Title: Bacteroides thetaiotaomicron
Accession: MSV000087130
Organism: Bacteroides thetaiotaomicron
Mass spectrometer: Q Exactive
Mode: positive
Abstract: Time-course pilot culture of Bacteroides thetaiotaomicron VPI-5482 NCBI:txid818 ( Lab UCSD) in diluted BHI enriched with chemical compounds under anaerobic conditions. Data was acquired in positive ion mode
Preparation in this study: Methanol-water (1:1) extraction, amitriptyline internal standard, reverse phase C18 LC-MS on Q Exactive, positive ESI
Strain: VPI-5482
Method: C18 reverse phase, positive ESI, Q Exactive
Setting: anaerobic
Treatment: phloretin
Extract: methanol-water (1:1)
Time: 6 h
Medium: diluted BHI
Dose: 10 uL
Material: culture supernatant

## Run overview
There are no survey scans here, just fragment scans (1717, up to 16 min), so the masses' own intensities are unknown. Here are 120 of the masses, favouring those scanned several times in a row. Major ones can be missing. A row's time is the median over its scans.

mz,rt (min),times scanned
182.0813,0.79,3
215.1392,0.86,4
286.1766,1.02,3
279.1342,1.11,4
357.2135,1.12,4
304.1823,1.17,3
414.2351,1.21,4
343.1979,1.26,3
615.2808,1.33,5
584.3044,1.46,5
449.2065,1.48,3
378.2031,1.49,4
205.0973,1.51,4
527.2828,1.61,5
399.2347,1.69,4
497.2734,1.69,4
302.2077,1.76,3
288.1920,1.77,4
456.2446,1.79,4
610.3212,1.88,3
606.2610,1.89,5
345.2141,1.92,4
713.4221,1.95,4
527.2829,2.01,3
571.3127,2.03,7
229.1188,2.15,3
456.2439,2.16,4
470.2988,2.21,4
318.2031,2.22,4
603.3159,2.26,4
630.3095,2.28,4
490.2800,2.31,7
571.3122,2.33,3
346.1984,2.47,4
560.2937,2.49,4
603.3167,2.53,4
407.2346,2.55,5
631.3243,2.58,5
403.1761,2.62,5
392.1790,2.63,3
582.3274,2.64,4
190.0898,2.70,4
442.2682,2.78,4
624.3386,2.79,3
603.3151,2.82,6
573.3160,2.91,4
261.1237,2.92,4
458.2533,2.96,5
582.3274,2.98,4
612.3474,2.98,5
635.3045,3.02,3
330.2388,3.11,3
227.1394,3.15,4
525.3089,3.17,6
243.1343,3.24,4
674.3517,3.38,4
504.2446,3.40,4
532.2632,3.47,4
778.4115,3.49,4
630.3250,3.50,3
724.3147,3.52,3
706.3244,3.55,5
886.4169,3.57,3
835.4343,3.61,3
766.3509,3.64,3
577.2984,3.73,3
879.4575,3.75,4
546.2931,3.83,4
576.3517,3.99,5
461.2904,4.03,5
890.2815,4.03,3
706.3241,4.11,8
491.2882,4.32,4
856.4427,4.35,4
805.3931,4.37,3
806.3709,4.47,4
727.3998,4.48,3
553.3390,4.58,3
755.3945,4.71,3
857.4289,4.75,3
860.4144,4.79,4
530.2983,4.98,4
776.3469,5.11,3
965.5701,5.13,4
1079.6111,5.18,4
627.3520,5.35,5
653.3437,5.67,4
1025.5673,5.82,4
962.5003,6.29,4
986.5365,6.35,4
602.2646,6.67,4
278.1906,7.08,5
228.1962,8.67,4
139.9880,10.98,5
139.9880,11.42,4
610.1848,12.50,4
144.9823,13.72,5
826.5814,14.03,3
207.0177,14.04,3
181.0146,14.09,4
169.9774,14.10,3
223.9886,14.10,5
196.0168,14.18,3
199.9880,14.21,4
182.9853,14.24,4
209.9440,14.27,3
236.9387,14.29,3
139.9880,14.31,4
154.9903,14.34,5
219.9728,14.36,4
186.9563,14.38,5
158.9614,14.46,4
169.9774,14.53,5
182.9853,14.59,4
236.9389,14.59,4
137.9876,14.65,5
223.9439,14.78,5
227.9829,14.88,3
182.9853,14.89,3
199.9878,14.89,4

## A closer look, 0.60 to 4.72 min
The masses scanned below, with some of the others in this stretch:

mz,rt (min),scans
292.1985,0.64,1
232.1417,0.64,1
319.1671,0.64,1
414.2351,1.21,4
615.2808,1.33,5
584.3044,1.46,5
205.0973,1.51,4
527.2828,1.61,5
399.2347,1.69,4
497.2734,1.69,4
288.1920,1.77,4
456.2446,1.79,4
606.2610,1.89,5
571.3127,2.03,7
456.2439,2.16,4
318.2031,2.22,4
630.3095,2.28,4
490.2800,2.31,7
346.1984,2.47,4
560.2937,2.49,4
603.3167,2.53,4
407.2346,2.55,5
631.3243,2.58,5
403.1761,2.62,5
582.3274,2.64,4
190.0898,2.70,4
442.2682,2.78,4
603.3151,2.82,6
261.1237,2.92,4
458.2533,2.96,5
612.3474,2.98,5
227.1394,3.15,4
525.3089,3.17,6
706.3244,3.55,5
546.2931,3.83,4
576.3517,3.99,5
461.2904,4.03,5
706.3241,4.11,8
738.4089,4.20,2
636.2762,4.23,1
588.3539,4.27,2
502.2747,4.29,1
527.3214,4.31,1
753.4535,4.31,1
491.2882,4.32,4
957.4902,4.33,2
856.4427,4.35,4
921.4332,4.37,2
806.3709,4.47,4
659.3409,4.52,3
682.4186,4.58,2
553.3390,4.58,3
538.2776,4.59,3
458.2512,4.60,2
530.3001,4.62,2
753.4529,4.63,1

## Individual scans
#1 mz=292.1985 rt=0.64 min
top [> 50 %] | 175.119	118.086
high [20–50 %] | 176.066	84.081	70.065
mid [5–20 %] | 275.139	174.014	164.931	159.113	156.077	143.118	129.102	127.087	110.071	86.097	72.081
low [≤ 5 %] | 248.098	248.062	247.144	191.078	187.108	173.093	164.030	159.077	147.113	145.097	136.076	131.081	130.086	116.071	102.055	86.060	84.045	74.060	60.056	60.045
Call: Ion formula probably C11H26N5O4+. Another ion of the same compound would help confirm this.
Peaks: 176.066: C5H10N3O4+; 175.119: C6H15N4O2+; 159.113: C7H15N2O2+; 156.077: C6H10N3O2+; 143.118: C7H15N2O+; 129.102: C6H13N2O+; 127.087: C6H11N2O+; 118.086: C5H12NO2+; 110.071: C5H8N3+; 86.097: C5H12N+; 84.081: C5H10N+; 72.081: C4H10N+; 70.065: C4H8N+

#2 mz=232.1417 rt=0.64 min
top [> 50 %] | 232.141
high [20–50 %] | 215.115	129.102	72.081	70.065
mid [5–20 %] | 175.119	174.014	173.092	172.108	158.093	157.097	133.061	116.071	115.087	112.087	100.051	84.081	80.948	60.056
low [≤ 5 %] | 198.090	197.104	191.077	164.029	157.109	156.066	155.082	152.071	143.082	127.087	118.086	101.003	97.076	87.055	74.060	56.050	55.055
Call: [M+H]+ of C8H17N5O3; a weak lead is Gly-Arg, N=C(N)NCCCC(NC(=O)CN)C(=O)O or something close to it. Likely class: Carboxylic acids and derivatives.
Peaks: 232.141: C8H18N5O3+ precursor; 215.115: C8H15N4O3+ (loss of NH3); 197.104: C8H13N4O2+ (loss of H2O + NH3); 175.119: C6H15N4O2+ (loss of C2H3NO); 173.092: C7H13N2O3+ (loss of CH5N3); 172.108: C7H14N3O2+ (loss of CH4N2O); 158.093: C6H12N3O2+ (loss of C2H6N2O); 157.109: C6H13N4O+ (loss of C2H5NO2); 157.097: C7H13N2O2+ (loss of CH5N3O); 155.082: C7H11N2O2+ (loss of CH7N3O); 143.082: C6H11N2O2+ (loss of C2H7N3O); 133.061: C4H9N2O3+ (loss of C4H9N3); 129.102: C6H13N2O+; 127.087: C6H11N2O+; 118.086: C5H12NO2+; 116.071: C5H10NO2+; 115.087: C5H11N2O+; 112.087: C5H10N3+; 100.051: C3H6N3O+; 97.076: C5H9N2+; 87.055: C3H7N2O+; 84.081: C5H10N+; 74.060: C3H8NO+; 72.081: C4H10N+; 70.065: C4H8N+; 56.050: C3H6N+; 55.055: C4H7+

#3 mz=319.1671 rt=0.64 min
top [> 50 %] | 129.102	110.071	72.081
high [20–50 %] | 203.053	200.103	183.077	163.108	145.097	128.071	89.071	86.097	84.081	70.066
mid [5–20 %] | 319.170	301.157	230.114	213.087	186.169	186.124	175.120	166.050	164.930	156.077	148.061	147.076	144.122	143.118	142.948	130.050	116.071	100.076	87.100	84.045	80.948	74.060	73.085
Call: Low-mass fragments fit 163.108 C6H15N2O3+, 148.061 C5H10NO4+, 147.076 C5H11N2O3+, 145.097 C6H13N2O2+, 143.118 C7H15N2O+, 130.050 C5H8NO3+, 129.102 C6H13N2O+, 128.071 C6H10NO2+, 116.071 C5H10NO2+, 110.071 C5H8N3+, 100.076 C5H10NO+, 89.071 C3H9N2O+, 86.097 C5H12N+, 84.081 C5H10N+, 84.045 C4H6NO+, 74.060 C3H8NO+, 72.081 C4H10N+, 70.066 C4H8N+. Often a marker: 110.071 (histidine immonium), 86.097 (leucine or isoleucine immonium), 84.081 (lysine or pipecolate immonium); isomers are possible.

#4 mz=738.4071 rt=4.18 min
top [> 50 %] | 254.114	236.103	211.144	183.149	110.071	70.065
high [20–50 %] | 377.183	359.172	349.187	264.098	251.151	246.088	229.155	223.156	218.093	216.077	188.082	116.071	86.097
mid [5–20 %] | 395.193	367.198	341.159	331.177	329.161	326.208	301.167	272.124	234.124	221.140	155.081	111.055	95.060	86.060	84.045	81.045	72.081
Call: Low-mass fragments fit 155.081 C7H11N2O2+, 116.071 C5H10NO2+, 111.055 C5H7N2O+, 110.071 C5H8N3+, 95.060 C5H7N2+, 86.097 C5H12N+, 86.060 C4H8NO+, 84.045 C4H6NO+, 81.045 C4H5N2+, 72.081 C4H10N+, 70.065 C4H8N+. Often a marker: 110.071 (histidine immonium), 86.097 (leucine or isoleucine immonium), 70.065 (proline immonium); isomers are possible.

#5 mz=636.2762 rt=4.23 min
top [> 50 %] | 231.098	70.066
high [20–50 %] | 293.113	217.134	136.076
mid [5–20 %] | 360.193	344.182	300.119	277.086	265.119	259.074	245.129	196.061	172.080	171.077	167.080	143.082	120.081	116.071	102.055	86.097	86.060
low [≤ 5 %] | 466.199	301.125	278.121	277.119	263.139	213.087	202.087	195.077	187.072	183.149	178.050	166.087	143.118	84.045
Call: Ion formula probably C30H42N3O12+. Another ion of the same compound would help confirm this.
Peaks: 360.193: C19H26N3O4+; 344.182: C15H26N3O6+; 301.125: C9H21N2O9+; 300.119: C12H18N3O6+; 293.113: C14H17N2O5+; 277.086: C18H13O3+; 265.119: C13H17N2O4+; 245.129: C14H17N2O2+; 231.098: C9H15N2O5+; 217.134: C13H17N2O+; 213.087: C9H13N2O4+; 202.087: C12H12NO2+; 196.061: C9H10NO4+; 171.077: C7H11N2O3+; 143.082: C6H11N2O2+; 136.076: C8H10NO+; 120.081: C8H10N+; 116.071: C5H10NO2+; 102.055: C4H8NO2+; 86.097: C5H12N+; 86.060: C4H8NO+; 70.066: C4H8N+

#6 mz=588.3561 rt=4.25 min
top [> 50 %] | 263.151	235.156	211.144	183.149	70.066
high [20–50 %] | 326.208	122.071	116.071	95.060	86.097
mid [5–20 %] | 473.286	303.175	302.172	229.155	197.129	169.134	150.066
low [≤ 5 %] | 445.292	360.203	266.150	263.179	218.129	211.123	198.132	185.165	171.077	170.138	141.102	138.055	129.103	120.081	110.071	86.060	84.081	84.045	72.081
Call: Low-mass fragments fit 169.134 C9H17N2O+, 122.071 C6H8N3+, 116.071 C5H10NO2+, 95.060 C5H7N2+, 86.097 C5H12N+, 70.066 C4H8N+. Often a marker: 86.097 (leucine or isoleucine immonium), 70.066 (proline immonium); isomers are possible.

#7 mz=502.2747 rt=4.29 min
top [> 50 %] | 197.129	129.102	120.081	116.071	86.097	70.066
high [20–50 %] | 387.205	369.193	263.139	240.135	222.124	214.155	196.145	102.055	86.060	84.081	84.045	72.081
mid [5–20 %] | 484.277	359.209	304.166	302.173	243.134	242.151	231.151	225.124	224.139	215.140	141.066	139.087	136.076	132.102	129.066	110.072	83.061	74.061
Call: Low-mass fragments fit 141.066 C6H9N2O2+, 139.087 C7H11N2O+, 136.076 C8H10NO+, 132.102 C6H14NO2+, 129.102 C6H13N2O+, 129.066 C5H9N2O2+, 120.081 C8H10N+, 116.071 C5H10NO2+, 110.072 C5H8N3+, 102.055 C4H8NO2+, 86.097 C5H12N+, 86.060 C4H8NO+, 84.081 C5H10N+, 84.045 C4H6NO+, 83.061 C4H7N2+, 74.061 C3H8NO+, 72.081 C4H10N+, 70.066 C4H8N+. Often a marker: 120.081 (phenylalanine immonium), 86.097 (leucine or isoleucine immonium), 84.081 (lysine or pipecolate immonium); isomers are possible.

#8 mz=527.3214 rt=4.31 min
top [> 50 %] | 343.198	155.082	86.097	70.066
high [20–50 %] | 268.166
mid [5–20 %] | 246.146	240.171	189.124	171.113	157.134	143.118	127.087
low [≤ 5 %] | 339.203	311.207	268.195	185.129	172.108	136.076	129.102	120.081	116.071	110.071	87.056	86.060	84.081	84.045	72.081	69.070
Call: Likely formula C24H42N6O7 ([M+H]+, ion C24H43N6O7+). Likely class: Polypeptides.
Peaks: 343.198: C15H27N4O5+; 268.166: C13H22N3O3+; 246.146: C10H20N3O4+; 240.171: C12H22N3O2+; 189.124: C8H17N2O3+; 171.113: C8H15N2O2+; 157.134: C8H17N2O+; 155.082: C7H11N2O2+; 143.118: C7H15N2O+; 127.087: C6H11N2O+; 86.097: C5H12N+; 70.066: C4H8N+

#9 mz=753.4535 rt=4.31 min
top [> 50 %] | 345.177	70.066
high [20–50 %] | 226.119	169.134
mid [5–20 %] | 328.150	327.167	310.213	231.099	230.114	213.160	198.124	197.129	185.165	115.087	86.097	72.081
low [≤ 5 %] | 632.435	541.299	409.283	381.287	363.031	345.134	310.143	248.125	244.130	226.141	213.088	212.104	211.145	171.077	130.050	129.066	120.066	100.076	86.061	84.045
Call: Low-mass fragments fit 169.134 C9H17N2O+, 115.087 C5H11N2O+, 86.097 C5H12N+, 72.081 C4H10N+, 70.066 C4H8N+. Often a marker: 70.066 (proline immonium); isomers are possible.

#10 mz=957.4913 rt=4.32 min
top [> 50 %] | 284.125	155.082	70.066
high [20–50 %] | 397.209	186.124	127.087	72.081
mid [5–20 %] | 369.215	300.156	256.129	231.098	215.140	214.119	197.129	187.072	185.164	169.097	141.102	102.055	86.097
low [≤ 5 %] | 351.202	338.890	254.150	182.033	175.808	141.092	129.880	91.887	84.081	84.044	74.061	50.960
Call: Ion formula probably C41H69N10O16+.
Peaks: 369.215: C18H25N8O+; 300.156: C13H22N3O5+; 284.125: C12H18N3O5+; 256.129: C11H18N3O4+; 231.098: C9H15N2O5+; 214.119: C9H16N3O3+; 197.129: C10H17N2O2+; 187.072: C7H11N2O4+; 186.124: C8H16N3O2+; 185.164: C10H21N2O+; 169.097: C8H13N2O2+; 155.082: C7H11N2O2+; 141.102: C7H13N2O+; 127.087: C6H11N2O+; 102.055: C4H8NO2+; 86.097: C5H12N+; 84.081: C5H10N+; 74.061: C3H8NO+; 72.081: C4H10N+; 70.066: C4H8N+

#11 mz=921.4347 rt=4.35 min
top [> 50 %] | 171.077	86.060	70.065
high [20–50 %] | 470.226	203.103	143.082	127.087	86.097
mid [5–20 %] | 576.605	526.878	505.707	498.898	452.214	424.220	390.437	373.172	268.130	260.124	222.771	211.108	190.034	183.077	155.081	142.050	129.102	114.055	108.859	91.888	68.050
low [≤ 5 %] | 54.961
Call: Low-mass fragments fit 171.077 C7H11N2O3+, 155.081 C7H11N2O2+, 143.082 C6H11N2O2+, 142.050 C6H8NO3+, 129.102 C6H13N2O+, 127.087 C6H11N2O+, 114.055 C5H8NO2+, 86.097 C5H12N+, 86.060 C4H8NO+, 70.065 C4H8N+, 68.050 C4H6N+. Often a marker: 86.097 (leucine or isoleucine immonium), 70.065 (proline immonium); isomers are possible.

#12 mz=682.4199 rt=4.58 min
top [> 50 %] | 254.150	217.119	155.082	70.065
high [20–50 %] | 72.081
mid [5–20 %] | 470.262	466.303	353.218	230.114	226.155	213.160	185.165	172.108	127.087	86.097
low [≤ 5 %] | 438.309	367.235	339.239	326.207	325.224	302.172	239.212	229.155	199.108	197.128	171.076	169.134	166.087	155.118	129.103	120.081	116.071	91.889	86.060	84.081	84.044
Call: Low-mass fragments fit 172.108 C7H14N3O2+, 155.082 C7H11N2O2+, 127.087 C6H11N2O+, 86.097 C5H12N+, 72.081 C4H10N+, 70.065 C4H8N+. Often a marker: 86.097 (leucine or isoleucine immonium), 70.065 (proline immonium); isomers are possible.

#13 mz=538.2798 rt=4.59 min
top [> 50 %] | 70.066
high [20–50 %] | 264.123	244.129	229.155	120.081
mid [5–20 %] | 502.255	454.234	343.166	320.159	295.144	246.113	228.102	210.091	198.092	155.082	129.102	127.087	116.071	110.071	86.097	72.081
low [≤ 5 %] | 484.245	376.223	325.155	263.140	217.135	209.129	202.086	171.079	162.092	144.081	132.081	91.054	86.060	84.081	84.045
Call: Low-mass fragments fit 155.082 C7H11N2O2+, 129.102 C6H13N2O+, 127.087 C6H11N2O+, 120.081 C8H10N+, 116.071 C5H10NO2+, 110.071 C5H8N3+, 86.097 C5H12N+, 72.081 C4H10N+, 70.066 C4H8N+. Often a marker: 120.081 (phenylalanine immonium), 70.066 (proline immonium); isomers are possible.

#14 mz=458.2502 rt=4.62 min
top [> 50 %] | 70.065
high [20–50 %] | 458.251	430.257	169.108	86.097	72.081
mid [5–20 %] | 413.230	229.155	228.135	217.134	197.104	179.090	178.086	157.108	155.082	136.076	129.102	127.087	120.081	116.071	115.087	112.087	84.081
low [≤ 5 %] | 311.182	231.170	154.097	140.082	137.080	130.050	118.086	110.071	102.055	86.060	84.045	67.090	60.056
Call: Likely formula C22H31N7O4 ([M+H]+, ion C22H32N7O4+). Likely class: Carboxylic acids and derivatives.
Peaks: 458.251: C22H32N7O4+ precursor; 430.257: C21H32N7O3+ (loss of CO); 413.230: C21H29N6O3+ (loss of CH3NO); 311.182: C13H23N6O3+; 231.170: C11H23N2O3+; 229.155: C11H21N2O3+; 228.135: C10H18N3O3+; 217.134: C13H17N2O+; 197.104: C8H13N4O2+; 178.086: C10H12NO2+; 169.108: C7H13N4O+; 157.108: C6H13N4O+; 155.082: C7H11N2O2+; 140.082: C6H10N3O+; 136.076: C8H10NO+; 129.102: C6H13N2O+; 127.087: C6H11N2O+; 120.081: C8H10N+; 116.071: C5H10NO2+; 115.087: C5H11N2O+; 112.087: C5H10N3+; 86.097: C5H12N+; 84.081: C5H10N+; 84.045: C4H6NO+; 72.081: C4H10N+; 70.065: C4H8N+
Possible structures for C22H31N7O4 [M+H]+ (probability): N=C(N)NCCCC1NC(=O)CNC(=O)C2CCCN2C(=O)C(Cc2ccccc2)NC1=O (in silico): 0.10; N=C(N)NCCCC1NC(=O)C(Cc2ccccc2)NC(=O)C2CCCN2C(=O)CNC1=O (in silico): 0.03; other: 0.87

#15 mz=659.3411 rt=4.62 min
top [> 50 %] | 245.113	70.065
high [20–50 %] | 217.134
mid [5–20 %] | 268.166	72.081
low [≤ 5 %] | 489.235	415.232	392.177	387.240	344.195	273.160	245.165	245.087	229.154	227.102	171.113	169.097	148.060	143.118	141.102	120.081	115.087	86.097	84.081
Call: Likely CC(NC(=O)C(N)C(C)C)C(=O)N1CCCC1C(=O)NC(Cc1ccccc1)C(=O)N1CCCC1C(=O)NC(CCC(=O)O)C(=O)O or a close isomer (C32H46N6O9, [M+H]+).
Peaks: 268.166: C13H22N3O3+; 245.113: C10H17N2O5+; 217.134: C13H17N2O+; 171.113: C8H15N2O2+; 120.081: C8H10N+; 72.081: C4H10N+; 70.065: C4H8N+

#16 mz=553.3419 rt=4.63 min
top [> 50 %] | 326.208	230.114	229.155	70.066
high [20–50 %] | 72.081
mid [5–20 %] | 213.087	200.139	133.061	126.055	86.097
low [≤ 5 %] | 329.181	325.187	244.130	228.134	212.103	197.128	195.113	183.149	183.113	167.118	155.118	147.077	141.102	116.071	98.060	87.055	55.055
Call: Ranked ion formulas (unconfirmed): C28H49N4O5S+, score 0.29. Low-mass fragments fit 126.055 C6H8NO2+, 86.097 C5H12N+, 72.081 C4H10N+, 70.066 C4H8N+. Often a marker: 70.066 (proline immonium); isomers are possible.

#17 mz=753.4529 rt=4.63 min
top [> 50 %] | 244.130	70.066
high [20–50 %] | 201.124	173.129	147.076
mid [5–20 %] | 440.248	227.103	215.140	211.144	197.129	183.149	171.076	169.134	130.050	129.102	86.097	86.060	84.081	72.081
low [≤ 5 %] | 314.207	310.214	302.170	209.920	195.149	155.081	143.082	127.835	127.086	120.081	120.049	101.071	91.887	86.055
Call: Low-mass fragments fit 173.129 C8H17N2O2+, 171.076 C7H11N2O3+, 169.134 C9H17N2O+, 147.076 C5H11N2O3+, 130.050 C5H8NO3+, 129.102 C6H13N2O+, 86.097 C5H12N+, 86.060 C4H8NO+, 84.081 C5H10N+, 72.081 C4H10N+, 70.066 C4H8N+. Often a marker: 70.066 (proline immonium); isomers are possible.

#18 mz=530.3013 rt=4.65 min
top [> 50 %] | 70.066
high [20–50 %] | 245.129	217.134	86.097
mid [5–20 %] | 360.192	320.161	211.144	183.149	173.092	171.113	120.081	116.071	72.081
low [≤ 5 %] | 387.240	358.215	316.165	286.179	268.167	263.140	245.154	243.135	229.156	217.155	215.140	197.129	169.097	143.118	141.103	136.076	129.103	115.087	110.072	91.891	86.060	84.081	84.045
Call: Ranked ion formulas (unconfirmed): C32H40N3O4+, score 0.24. Low-mass fragments fit 173.092 C7H13N2O3+, 171.113 C8H15N2O2+, 120.081 C8H10N+, 116.071 C5H10NO2+, 86.097 C5H12N+, 72.081 C4H10N+, 70.066 C4H8N+. Often a marker: 86.097 (leucine or isoleucine immonium), 70.066 (proline immonium); isomers are possible.

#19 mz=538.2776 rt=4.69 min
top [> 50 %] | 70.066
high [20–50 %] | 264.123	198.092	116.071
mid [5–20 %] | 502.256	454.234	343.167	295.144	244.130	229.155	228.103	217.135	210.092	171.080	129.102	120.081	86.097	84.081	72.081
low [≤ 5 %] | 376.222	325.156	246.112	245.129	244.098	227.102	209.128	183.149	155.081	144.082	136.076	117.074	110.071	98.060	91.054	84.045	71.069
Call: Ion formula probably C26H40N3O9+.
Peaks: 502.256: C26H36N3O7+ (loss of 2 H2O); 454.234: C25H32N3O5+; 343.167: C19H23N2O4+; 295.144: C18H19N2O2+; 264.123: C14H18NO4+; 246.112: C14H16NO3+; 245.129: C14H17N2O2+; 244.130: C10H18N3O4+; 229.155: C11H21N2O3+; 228.103: C14H14NO2+; 217.135: C13H17N2O+; 210.092: C14H12NO+; 198.092: C13H12NO+; 129.102: C6H13N2O+; 120.081: C8H10N+; 116.071: C5H10NO2+; 86.097: C5H12N+; 84.081: C5H10N+; 84.045: C4H6NO+; 72.081: C4H10N+; 70.066: C4H8N+
Possible structures for C26H39N3O9 [M+H]+ (probability): CC(C)CC(NC(=O)C1CCCN1C(=O)C(Cc1ccccc1)NCC(=O)C(O)C(O)C(O)CO)C(=O)O (in silico): 0.06; CCC(C)C(NC(=O)C1CCCN1C(=O)C(Cc1ccccc1)NCC(=O)C(O)C(O)C(O)CO)C(=O)O (in silico): 0.05; other: 0.89

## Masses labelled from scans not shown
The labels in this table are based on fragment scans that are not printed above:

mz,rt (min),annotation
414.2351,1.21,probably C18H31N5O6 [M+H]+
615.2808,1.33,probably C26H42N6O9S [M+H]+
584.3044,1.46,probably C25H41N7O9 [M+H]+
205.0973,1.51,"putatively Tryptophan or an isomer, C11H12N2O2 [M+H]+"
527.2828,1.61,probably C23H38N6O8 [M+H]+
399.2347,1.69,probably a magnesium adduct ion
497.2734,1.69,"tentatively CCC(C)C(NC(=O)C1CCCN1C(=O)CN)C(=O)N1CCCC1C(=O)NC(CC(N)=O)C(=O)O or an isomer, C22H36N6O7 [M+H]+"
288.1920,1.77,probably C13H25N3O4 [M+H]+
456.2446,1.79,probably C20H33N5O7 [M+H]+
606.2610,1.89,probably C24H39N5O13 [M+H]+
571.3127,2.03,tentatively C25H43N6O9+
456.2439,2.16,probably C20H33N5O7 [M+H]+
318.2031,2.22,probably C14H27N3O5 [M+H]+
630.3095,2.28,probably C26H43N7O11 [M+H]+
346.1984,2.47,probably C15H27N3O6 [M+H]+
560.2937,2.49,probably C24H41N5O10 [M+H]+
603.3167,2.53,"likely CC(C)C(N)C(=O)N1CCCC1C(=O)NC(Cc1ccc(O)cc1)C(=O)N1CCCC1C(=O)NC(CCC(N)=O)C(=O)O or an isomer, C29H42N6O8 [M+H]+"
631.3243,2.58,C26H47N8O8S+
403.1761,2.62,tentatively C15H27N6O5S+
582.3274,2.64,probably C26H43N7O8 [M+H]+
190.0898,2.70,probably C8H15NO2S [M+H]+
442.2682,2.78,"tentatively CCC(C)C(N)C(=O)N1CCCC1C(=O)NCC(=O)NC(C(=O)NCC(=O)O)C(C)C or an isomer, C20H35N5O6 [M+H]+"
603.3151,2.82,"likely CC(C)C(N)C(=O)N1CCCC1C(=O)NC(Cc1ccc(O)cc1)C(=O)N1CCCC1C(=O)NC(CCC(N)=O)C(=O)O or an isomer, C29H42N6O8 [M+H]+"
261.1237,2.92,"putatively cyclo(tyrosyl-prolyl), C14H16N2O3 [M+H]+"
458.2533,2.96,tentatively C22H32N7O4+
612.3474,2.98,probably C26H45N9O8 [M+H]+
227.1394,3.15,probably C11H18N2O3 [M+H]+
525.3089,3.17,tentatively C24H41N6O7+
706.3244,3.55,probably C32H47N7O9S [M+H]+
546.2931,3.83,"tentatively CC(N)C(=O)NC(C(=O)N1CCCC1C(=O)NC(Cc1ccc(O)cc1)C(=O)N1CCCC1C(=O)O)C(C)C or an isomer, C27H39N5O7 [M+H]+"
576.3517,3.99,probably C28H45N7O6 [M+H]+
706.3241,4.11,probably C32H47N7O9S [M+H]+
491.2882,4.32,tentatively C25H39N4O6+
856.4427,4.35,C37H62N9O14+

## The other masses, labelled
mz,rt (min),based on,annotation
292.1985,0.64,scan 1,tentatively C11H26N5O4+
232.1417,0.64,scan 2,"tentatively Gly-Arg or an isomer, C8H17N5O3 [M+H]+"
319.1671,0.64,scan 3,not assigned
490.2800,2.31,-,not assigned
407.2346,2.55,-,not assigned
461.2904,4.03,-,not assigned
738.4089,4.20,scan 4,not assigned
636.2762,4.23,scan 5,tentatively C30H42N3O12+
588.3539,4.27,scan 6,not assigned
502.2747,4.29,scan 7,not assigned
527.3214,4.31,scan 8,probably C24H42N6O7 [M+H]+
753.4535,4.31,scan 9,not assigned
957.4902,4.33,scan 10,tentatively C41H69N10O16+
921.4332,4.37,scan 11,not assigned
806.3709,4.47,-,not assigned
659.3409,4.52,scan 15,"likely CC(NC(=O)C(N)C(C)C)C(=O)N1CCCC1C(=O)NC(Cc1ccccc1)C(=O)N1CCCC1C(=O)NC(CCC(=O)O)C(=O)O or an isomer, C32H46N6O9 [M+H]+"
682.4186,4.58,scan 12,not assigned
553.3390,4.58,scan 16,not assigned
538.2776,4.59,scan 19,tentatively C26H40N3O9+
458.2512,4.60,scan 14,probably C22H31N7O4 [M+H]+
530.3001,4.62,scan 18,not assigned
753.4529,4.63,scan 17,not assigned